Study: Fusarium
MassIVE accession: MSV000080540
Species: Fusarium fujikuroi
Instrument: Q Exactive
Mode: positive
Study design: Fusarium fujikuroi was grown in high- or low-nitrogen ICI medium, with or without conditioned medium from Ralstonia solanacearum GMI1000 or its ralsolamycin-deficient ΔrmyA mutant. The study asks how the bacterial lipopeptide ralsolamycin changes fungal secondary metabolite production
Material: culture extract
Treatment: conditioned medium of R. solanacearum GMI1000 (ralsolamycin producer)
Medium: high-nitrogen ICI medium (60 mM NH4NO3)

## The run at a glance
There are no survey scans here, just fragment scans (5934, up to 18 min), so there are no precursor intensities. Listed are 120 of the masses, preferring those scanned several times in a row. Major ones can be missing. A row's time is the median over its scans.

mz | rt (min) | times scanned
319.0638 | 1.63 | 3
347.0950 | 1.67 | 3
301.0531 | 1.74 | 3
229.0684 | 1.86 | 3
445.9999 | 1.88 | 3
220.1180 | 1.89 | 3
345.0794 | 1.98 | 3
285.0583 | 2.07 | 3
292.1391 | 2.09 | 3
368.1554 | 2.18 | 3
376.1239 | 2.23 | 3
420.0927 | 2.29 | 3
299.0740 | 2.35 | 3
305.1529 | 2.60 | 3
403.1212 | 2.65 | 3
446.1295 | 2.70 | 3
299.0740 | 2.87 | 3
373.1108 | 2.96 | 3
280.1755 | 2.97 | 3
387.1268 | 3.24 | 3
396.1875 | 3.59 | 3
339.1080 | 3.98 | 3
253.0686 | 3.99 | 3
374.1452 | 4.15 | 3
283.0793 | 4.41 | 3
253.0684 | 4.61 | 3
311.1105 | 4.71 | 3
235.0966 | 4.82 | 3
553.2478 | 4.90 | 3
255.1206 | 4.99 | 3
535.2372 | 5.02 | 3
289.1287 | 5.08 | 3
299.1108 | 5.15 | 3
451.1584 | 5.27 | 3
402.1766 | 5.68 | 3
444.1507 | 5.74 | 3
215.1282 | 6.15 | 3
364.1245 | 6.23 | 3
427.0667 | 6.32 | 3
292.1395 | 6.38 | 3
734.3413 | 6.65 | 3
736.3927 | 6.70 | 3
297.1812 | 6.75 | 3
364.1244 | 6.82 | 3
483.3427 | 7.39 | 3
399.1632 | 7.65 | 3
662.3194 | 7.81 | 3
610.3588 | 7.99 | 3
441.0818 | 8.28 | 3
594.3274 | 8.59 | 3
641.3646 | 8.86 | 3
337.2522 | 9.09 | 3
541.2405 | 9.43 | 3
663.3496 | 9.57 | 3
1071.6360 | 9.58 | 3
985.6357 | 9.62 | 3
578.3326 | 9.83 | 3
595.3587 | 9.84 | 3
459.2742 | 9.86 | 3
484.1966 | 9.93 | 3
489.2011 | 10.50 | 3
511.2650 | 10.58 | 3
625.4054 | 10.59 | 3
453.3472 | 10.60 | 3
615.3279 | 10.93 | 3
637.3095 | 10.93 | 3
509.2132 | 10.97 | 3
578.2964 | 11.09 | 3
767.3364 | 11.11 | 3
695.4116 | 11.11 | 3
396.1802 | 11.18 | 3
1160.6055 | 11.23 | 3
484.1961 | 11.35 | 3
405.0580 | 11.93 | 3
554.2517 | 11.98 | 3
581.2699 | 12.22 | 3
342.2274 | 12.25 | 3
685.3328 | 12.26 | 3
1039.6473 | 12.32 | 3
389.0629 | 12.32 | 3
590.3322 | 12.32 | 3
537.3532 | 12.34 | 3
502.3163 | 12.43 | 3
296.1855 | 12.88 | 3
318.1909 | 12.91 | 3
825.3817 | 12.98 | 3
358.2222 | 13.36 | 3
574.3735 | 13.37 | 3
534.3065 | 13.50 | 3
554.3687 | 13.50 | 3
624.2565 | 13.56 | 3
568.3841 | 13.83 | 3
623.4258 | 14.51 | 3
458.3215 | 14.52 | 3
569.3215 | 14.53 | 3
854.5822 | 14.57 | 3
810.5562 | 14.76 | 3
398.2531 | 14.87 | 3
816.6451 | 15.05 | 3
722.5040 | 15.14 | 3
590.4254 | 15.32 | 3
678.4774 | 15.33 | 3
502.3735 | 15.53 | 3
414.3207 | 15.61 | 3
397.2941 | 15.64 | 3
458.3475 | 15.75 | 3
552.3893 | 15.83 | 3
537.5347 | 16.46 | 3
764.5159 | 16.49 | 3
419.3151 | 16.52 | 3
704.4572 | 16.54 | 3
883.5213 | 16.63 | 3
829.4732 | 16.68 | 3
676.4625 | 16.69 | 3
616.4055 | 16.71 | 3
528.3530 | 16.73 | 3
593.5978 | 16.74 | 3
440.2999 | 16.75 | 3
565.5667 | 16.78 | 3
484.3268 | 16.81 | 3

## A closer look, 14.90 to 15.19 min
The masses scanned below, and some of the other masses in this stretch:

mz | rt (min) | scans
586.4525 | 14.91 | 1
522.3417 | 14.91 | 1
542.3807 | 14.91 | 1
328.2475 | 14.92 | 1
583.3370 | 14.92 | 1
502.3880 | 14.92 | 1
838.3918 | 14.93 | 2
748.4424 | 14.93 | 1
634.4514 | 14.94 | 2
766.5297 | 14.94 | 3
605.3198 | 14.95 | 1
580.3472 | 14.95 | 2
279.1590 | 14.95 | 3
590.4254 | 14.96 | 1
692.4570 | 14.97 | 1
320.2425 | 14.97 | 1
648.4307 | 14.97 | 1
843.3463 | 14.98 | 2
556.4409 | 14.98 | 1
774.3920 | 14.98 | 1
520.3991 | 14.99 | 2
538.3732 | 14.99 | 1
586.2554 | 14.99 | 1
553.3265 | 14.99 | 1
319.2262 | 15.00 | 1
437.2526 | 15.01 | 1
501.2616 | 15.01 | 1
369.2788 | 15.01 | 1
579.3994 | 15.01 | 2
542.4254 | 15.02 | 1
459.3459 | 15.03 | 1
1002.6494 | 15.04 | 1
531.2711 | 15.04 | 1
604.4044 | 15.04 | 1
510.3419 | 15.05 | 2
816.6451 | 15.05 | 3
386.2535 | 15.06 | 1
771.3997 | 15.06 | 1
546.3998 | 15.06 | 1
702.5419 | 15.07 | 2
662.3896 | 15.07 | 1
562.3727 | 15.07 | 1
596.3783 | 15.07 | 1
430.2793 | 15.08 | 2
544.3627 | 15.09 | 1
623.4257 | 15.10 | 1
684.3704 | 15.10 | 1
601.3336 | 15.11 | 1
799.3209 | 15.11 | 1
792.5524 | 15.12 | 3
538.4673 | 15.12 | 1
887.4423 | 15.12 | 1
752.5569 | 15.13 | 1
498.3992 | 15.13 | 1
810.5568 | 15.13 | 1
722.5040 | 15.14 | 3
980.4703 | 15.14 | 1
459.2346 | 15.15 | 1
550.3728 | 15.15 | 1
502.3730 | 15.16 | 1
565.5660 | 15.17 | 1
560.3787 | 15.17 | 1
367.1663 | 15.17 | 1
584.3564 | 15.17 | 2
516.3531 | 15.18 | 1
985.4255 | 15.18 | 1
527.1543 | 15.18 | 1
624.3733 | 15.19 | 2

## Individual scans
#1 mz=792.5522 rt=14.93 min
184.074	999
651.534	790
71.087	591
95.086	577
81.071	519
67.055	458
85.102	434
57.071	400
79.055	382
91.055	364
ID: Composition C45H79NO8P+; not identified further. Confidence 0.99.
Peaks:
184.074: C5H15NO4P+
95.086: C7H11+
91.055: C7H7+
85.102: C6H13+
81.071: C6H9+
79.055: C6H7+
71.087: C5H11+
67.055: C5H7+
57.071: C4H9+

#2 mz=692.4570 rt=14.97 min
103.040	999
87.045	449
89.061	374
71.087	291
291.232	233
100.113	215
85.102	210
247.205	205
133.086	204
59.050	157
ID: Composition C35H66NO12+; not identified further. Confidence 1.00.
Peaks:
291.232: C19H31O2+
133.086: C6H13O3+
103.040: C4H7O3+
89.061: C4H9O2+
87.045: C4H7O2+
85.102: C6H13+
71.087: C5H11+
59.050: C3H7O+

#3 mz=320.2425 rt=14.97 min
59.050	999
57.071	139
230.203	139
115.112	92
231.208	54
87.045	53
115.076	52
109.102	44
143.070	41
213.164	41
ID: Composition C16H34NO5+; not identified further. Confidence 0.94.
Peaks:
115.112: C7H15O+
115.076: C6H11O2+
109.102: C8H13+
87.045: C4H7O2+
59.050: C3H7O+
57.071: C4H9+

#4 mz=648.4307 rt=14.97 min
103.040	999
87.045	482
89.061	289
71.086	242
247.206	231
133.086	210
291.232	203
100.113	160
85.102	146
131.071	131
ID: Composition C33H62NO11+; not identified further. Confidence 1.00.
Peaks:
291.232: C19H31O2+
247.206: C17H27O+
133.086: C6H13O3+
131.071: C6H11O3+
103.040: C4H7O3+
89.061: C4H9O2+
87.045: C4H7O2+
85.102: C6H13+
71.086: C5H11+

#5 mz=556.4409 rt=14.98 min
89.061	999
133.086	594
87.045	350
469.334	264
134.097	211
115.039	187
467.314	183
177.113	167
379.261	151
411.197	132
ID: Composition C28H62NO9+; not identified further. Confidence 1.00. Class: Organooxygen compounds.
Peaks:
177.113: C8H17O4+
133.086: C6H13O3+
115.039: C5H7O3+
89.061: C4H9O2+
87.045: C4H7O2+

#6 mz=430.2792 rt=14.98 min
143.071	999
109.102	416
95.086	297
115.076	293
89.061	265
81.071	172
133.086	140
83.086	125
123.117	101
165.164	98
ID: C22H40NO7+; most likely C22H36O7 as [M+NH4]+. No structure assigned. Confidence 0.85.
Peaks:
165.164: C12H21+
133.086: C6H13O3+
123.117: C9H15+
115.076: C6H11O2+
109.102: C8H13+
95.086: C7H11+
89.061: C4H9O2+
83.086: C6H11+
81.071: C6H9+

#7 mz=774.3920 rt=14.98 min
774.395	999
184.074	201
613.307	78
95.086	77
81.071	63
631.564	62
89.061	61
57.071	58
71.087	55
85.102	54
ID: Small ions: 95.086 C7H11+, 89.061 C4H9O2+, 85.102 C6H13+, 81.071 C6H9+. Possible markers: 89.061 (polyethylene glycol unit).

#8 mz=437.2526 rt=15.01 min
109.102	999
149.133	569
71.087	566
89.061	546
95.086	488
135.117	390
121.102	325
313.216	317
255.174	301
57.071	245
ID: Tentative composition C24H37O7+. Confidence 0.65.
Peaks:
313.216: C21H29O2+
255.174: C18H23O+
149.133: C11H17+
135.117: C10H15+
121.102: C9H13+
109.102: C8H13+
95.086: C7H11+
71.087: C5H11+
57.071: C4H9+

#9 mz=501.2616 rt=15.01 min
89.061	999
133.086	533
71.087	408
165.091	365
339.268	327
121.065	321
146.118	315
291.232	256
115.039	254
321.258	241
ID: Small ions: 133.086 C6H13O3+, 121.065 C8H9O+, 115.039 C5H7O3+, 89.061 C4H9O2+. Possible markers: 133.086 (polyethylene glycol unit), 89.061 (polyethylene glycol unit).

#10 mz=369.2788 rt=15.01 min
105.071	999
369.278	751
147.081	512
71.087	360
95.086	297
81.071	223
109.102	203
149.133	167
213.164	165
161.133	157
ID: Tentative composition C25H37O2+. Confidence 0.87.
Peaks:
369.278: precursor
213.164: C16H21+
161.133: C12H17+
149.133: C11H17+
147.081: C10H11O+
109.102: C8H13+
105.071: C8H9+
95.086: C7H11+
81.071: C6H9+
71.087: C5H11+

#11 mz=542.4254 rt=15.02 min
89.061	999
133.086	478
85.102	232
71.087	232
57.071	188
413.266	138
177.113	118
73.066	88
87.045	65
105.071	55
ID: Composition C27H60NO9+; not identified further. Confidence 1.00.
Peaks:
177.113: C8H17O4+
133.086: C6H13O3+
105.071: C8H9+
89.061: C4H9O2+
87.045: C4H7O2+
85.102: C6H13+
73.066: C4H9O+
71.087: C5H11+
57.071: C4H9+

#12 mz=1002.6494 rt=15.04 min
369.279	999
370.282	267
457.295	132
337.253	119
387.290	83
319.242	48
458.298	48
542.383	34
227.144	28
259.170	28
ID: C56H92NO14+; most likely C28H44O7 as [2M+NH4]+. No structure assigned. Confidence 0.89. Class: Steroids and steroid derivatives. Another ion of the same compound would help confirm this.
Peaks:
457.295: C28H41O5+
387.290: C25H39O3+
369.279: C25H37O2+
337.253: C24H33O+
319.242: C24H31+

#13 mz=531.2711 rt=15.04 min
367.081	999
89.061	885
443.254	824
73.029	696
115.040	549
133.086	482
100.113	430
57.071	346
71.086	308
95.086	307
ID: C28H44KO7+; most likely C28H44O7 as [M+K]+. No structure assigned. Another ion of the same compound would help confirm this. Confidence 0.84.
Peaks:
115.040: C5H7O3+
95.086: C7H11+
73.029: C3H5O2+
71.086: C5H11+

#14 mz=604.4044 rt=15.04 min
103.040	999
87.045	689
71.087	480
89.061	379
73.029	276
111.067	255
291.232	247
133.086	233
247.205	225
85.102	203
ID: C31H58NO10+; most likely C31H54O10 as [M+NH4]+. No structure assigned. Confidence 0.98.
Ranked candidates for C31H54O10 [M+NH4]+:
CCCCCCCCCc1ccc(OCCOCCOCCOCCOCCOCCOCCOCC(=O)O)cc1, p=0.44
other, p=0.56
Peaks:
291.232: C19H31O2+
247.205: C17H27O+
133.086: C6H13O3+
103.040: C4H7O3+
89.061: C4H9O2+
87.045: C4H7O2+
85.102: C6H13+
73.029: C3H5O2+
71.087: C5H11+

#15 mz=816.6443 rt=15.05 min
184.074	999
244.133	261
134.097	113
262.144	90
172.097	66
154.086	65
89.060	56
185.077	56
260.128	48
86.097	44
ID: PC 38:1, C46H90NO8P, [M+H]+; phosphatidylcholine by its class-specific fragments.
Peaks:
262.144: C15H20NO3+
260.128: C15H18NO3+
244.133: C15H18NO2+
184.074: C5H15NO4P+
172.097: C8H14NO3+
154.086: C8H12NO2+
134.097: C9H12N+
86.097: C5H12N+

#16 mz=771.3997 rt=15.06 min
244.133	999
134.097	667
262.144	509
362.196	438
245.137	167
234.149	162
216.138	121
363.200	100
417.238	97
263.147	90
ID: Small ions: 134.097 C9H12N+.

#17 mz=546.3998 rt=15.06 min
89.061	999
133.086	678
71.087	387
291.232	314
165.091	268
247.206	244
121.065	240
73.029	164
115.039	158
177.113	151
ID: Tentatively CCCCCCCCCc1ccc(OCCOCCOCCOCCOCCOCCOCCO)cc1 or a related isomer (C29H52O8, [M+NH4]+). Confidence 0.52.
Ranked candidates for C29H52O8 [M+NH4]+:
CCCCCCCCCc1ccc(OCCOCCOCCOCCOCCOCCOCCO)cc1, p=0.41
CCCCCCC(C)(C)c1ccc(OCCOCCOCCOCCOCCOCCOCCO)cc1, p=0.06
CCC(C)CCC(CC)c1ccc(OCCOCCOCCOCCOCCOCCOCCO)cc1, p=0.05
CC(C)CCCCCCc1ccc(OCCOCCOCCOCCOCCOCCOCCO)cc1, p=0.03
other, p=0.45
Peaks:
291.232: C19H31O2+
247.206: C17H27O+
165.091: C10H13O2+
121.065: C8H9O+
115.039: C5H7O3+
73.029: C3H5O2+
71.087: C5H11+

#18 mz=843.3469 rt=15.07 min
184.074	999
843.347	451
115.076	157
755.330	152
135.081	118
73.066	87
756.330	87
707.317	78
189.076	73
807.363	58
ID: Small ions: 135.081 C9H11O+, 115.076 C6H11O2+, 73.066 C4H9O+.

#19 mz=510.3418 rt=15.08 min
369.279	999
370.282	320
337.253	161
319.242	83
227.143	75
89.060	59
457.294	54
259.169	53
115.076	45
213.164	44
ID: Elutes with scan 12, and the two masses fit one molecule, C28H44O7, as [2M+NH4]+ there and [M+NH4]+ here. That would make the ion C28H48NO7+.
Peaks:
369.279: C25H37O2+
259.169: C17H23O2+
227.143: C16H19O+
213.164: C16H21+
115.076: C6H11O2+

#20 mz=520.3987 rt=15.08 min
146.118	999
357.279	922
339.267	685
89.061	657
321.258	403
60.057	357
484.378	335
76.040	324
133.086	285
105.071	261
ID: C31H54NO5+; most likely C31H53NO5 as [M+H]+. No structure assigned. Confidence 0.97.
Peaks:
484.378: C31H50NO3+ (2 H2O lost)
357.279: C24H37O2+
146.118: C7H16NO2+
105.071: C8H9+
76.040: C2H6NO2+

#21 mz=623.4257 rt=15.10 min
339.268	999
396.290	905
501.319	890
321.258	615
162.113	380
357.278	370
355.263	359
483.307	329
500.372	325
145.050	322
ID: Candidate ion formulas, none certain: C34H59N2O8+, score 0.41.

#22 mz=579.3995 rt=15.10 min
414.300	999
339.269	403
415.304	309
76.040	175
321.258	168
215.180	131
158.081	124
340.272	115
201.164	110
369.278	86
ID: C32H55N2O7+; most likely C32H51NO7 as [M+NH4]+. No structure assigned. Confidence 0.72.
Peaks:
414.300: C26H40NO3+
369.278: C25H37O2+
339.269: C24H35O+
215.180: C16H23+
201.164: C15H21+
158.081: C7H12NO3+
76.040: C2H6NO2+

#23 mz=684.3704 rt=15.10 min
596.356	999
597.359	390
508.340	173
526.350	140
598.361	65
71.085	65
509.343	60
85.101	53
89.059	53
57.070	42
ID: Losses from the precursor: C6H8O6 to 508.340. Small ions: 71.085 C5H11+.

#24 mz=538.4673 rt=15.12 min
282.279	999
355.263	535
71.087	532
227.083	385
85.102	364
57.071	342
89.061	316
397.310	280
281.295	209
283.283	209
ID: Tentative composition C29H64NO7+. This spectrum alone may not be enough to confirm it. Confidence 0.51.
Peaks:
282.279: C18H36NO+
85.102: C6H13+
71.087: C5H11+
57.071: C4H9+

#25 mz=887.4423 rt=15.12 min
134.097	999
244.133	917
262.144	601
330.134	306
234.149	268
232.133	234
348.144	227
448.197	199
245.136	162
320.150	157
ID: Small ions: 134.097 C9H12N+.

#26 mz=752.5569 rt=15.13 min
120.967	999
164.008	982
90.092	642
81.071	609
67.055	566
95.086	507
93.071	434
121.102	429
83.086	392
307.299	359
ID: Tentative composition C43H79NO7P+. A better scan would help confirm this. Confidence 0.85.
Peaks:
121.102: C9H13+
95.086: C7H11+
93.071: C7H9+
90.092: C4H12NO+
83.086: C6H11+
81.071: C6H9+
67.055: C5H7+

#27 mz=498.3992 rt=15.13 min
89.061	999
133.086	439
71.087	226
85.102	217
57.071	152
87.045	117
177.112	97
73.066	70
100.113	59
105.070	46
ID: Tentatively CCCCCCCCCCCOCCOCCOCCOCCOCCOCCOCCO or a related isomer (C25H52O8, [M+NH4]+). Confidence 0.52.
Peaks:
177.112: C8H17O4+
133.086: C6H13O3+
105.070: C8H9+
89.061: C4H9O2+
87.045: C4H7O2+
85.102: C6H13+
73.066: C4H9O+
71.087: C5H11+
57.071: C4H9+

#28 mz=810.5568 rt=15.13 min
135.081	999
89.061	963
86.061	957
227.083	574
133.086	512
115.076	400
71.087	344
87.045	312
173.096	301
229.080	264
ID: Small ions: 135.081 C9H11O+, 133.086 C6H13O3+, 115.076 C6H11O2+, 89.061 C4H9O2+, 87.045 C4H7O2+, 86.061 C4H8NO+. Possible markers: 133.086 (polyethylene glycol unit), 89.061 (polyethylene glycol unit).

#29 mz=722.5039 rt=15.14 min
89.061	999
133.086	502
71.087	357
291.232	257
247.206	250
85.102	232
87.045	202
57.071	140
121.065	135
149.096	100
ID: Tentatively CCCCCCCCCc1ccc(OCCOCCOCCOCCOCCOCCOCCOCCOCCOCCOCCO)cc1 or a related isomer (C37H68O12, [M+NH4]+). Confidence 0.52. Class: Phenol ethers.
Ranked candidates for C37H68O12 [M+NH4]+:
CCCCCCCCCc1ccc(OCCOCCOCCOCCOCCOCCOCCOCCOCCOCCOCCO)cc1, p=0.37
CCCCCCC(C)(C)c1ccc(OCCOCCOCCOCCOCCOCCOCCOCCOCCOCCOCCO)cc1, p=0.11
CCC(C)CCC(CC)c1ccc(OCCOCCOCCOCCOCCOCCOCCOCCOCCOCCOCCO)cc1, p=0.06
other, p=0.46
Peaks:
291.232: C19H31O2+
247.206: C17H27O+
149.096: C10H13O+
133.086: C6H13O3+
121.065: C8H9O+
89.061: C4H9O2+
87.045: C4H7O2+
85.102: C6H13+
71.087: C5H11+
57.071: C4H9+

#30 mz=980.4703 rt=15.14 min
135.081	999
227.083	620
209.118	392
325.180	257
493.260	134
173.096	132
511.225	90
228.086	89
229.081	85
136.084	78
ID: Small ions: 135.081 C9H11O+.

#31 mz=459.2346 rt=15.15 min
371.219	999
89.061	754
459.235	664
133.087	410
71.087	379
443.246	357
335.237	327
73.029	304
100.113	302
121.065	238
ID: Tentative composition C24H36NaO7+. Another ion of the same compound would help confirm this. Confidence 0.78.
Peaks:
459.235: precursor
371.219: C21H32NaO4+ (C3H4O3 lost)
121.065: C8H9O+
73.029: C3H5O2+
71.087: C5H11+

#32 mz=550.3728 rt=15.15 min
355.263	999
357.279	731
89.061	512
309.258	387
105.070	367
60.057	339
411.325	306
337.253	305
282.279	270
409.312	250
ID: Candidate ion formulas, none certain: C31H52NO7+, score 0.75. Assuming C31H52NO7+: assigned ions: 411.325 C28H43O2+, 409.312 C28H41O2+, 357.279 C24H37O2+, 355.263 C24H35O2+, 309.258 C23H33+, 282.279 C18H36NO+, 105.070 C8H9+.

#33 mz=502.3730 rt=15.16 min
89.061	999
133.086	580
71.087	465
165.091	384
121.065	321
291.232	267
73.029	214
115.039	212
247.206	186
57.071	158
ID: C27H52NO7+; most likely C27H48O7 as [M+NH4]+. No structure assigned. Confidence 0.90. Class: Benzene and substituted derivatives.
Ranked candidates for C27H48O7 [M+NH4]+:
CCCCCCC(C)(C)c1ccc(OCCOCCOCCOCCOCCOCCO)cc1, p=0.21
CCCCCCCCCc1ccc(OCCOCCOCCOCCOCCOCCO)cc1, p=0.14
other, p=0.65
Peaks:
247.206: C17H27O+
165.091: C10H13O2+
121.065: C8H9O+
115.039: C5H7O3+
73.029: C3H5O2+
71.087: C5H11+
57.071: C4H9+

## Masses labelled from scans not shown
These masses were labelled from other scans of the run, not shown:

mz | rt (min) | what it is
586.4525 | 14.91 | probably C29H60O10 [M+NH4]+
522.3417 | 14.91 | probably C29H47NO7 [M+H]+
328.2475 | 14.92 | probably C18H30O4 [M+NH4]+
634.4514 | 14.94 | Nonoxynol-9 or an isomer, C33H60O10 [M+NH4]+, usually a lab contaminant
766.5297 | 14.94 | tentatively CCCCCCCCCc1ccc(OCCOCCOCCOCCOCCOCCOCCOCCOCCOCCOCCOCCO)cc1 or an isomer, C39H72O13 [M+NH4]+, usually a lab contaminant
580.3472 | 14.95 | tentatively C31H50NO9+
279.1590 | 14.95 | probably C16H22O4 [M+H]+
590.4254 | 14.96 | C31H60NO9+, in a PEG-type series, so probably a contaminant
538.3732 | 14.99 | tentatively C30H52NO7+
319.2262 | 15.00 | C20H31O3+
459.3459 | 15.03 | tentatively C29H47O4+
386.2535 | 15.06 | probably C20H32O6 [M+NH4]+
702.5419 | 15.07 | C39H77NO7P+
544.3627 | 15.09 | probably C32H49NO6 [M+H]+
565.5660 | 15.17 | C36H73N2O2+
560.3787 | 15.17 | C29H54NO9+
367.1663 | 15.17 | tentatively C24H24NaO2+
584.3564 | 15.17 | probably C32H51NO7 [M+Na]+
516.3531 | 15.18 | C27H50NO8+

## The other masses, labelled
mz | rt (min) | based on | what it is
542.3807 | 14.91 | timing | probably [M+Na]+ of the molecule that gives 520.3991 (C31H53NO5)
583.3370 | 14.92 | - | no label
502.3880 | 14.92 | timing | probably [M+H-H2O]+ of the molecule that gives 520.3991 (C31H53NO5)
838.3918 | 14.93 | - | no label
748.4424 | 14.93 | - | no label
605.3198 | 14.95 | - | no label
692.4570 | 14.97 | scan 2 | C35H66NO12+
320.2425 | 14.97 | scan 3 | C16H34NO5+
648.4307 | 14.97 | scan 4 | C33H62NO11+
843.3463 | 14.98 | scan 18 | no label
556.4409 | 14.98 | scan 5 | C28H62NO9+
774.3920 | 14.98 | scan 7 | no label
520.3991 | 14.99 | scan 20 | probably C31H53NO5 [M+H]+
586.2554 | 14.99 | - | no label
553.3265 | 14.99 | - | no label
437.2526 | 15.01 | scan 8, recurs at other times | tentatively C24H37O7+ (perhaps background, or a peak's tail)
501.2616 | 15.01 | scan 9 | no label
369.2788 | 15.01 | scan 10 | tentatively C25H37O2+
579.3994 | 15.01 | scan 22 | probably C32H51NO7 [M+NH4]+
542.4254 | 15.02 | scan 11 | C27H60NO9+
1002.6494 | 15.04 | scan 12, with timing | probably [2M+NH4]+ of the molecule that gives 510.3419 (C28H44O7)
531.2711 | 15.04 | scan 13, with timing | probably [M+K]+ of the molecule that gives 510.3419 (C28H44O7)
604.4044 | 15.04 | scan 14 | probably C31H54O10 [M+NH4]+
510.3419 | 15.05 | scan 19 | probably C28H44O7 [M+NH4]+
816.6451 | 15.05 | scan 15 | PC 38:1, C46H90NO8P [M+H]+
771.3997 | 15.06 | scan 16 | no label
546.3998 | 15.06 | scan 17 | tentatively CCCCCCCCCc1ccc(OCCOCCOCCOCCOCCOCCOCCO)cc1 or an isomer, C29H52O8 [M+NH4]+, usually a lab contaminant
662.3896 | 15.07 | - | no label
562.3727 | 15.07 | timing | probably [M+H]+ of the molecule that gives 579.3994 (C32H51NO7)
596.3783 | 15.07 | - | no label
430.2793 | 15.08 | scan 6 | probably C22H36O7 [M+NH4]+
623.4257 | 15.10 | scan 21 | no label
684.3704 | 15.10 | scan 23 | no label
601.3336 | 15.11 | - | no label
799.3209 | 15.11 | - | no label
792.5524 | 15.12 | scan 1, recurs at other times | C45H79NO8P+ (perhaps background, or a peak's tail)
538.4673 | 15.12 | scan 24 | tentatively C29H64NO7+
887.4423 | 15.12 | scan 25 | no label
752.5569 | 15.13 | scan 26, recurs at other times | tentatively C43H79NO7P+ (perhaps background, or a peak's tail)
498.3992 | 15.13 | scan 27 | tentatively CCCCCCCCCCCOCCOCCOCCOCCOCCOCCOCCO or an isomer, C25H52O8 [M+NH4]+, usually a lab contaminant
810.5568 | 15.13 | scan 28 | no label
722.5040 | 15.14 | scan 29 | tentatively CCCCCCCCCc1ccc(OCCOCCOCCOCCOCCOCCOCCOCCOCCOCCOCCO)cc1 or an isomer, C37H68O12 [M+NH4]+, usually a lab contaminant
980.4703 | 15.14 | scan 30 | no label
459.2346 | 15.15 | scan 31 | tentatively C24H36NaO7+
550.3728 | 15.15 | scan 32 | no label
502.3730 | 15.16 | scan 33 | probably C27H48O7 [M+NH4]+
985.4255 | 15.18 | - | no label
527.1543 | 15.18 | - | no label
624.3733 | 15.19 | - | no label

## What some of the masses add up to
- At 14.99 min, 3 masses probably come from one molecule, C31H53NO5: 520.3991 [M+H]+, 542.3807 [M+Na]+ and 502.3880 [M+H-H2O]+.
- At 15.01 min, 2 masses probably come from one molecule, C32H51NO7: 579.3994 [M+NH4]+ and 562.3727 [M+H]+.
- At 15.05 min, 3 masses probably come from one molecule, C28H44O7: 510.3419 [M+NH4]+, 531.2711 [M+K]+ and 1002.6494 [2M+NH4]+.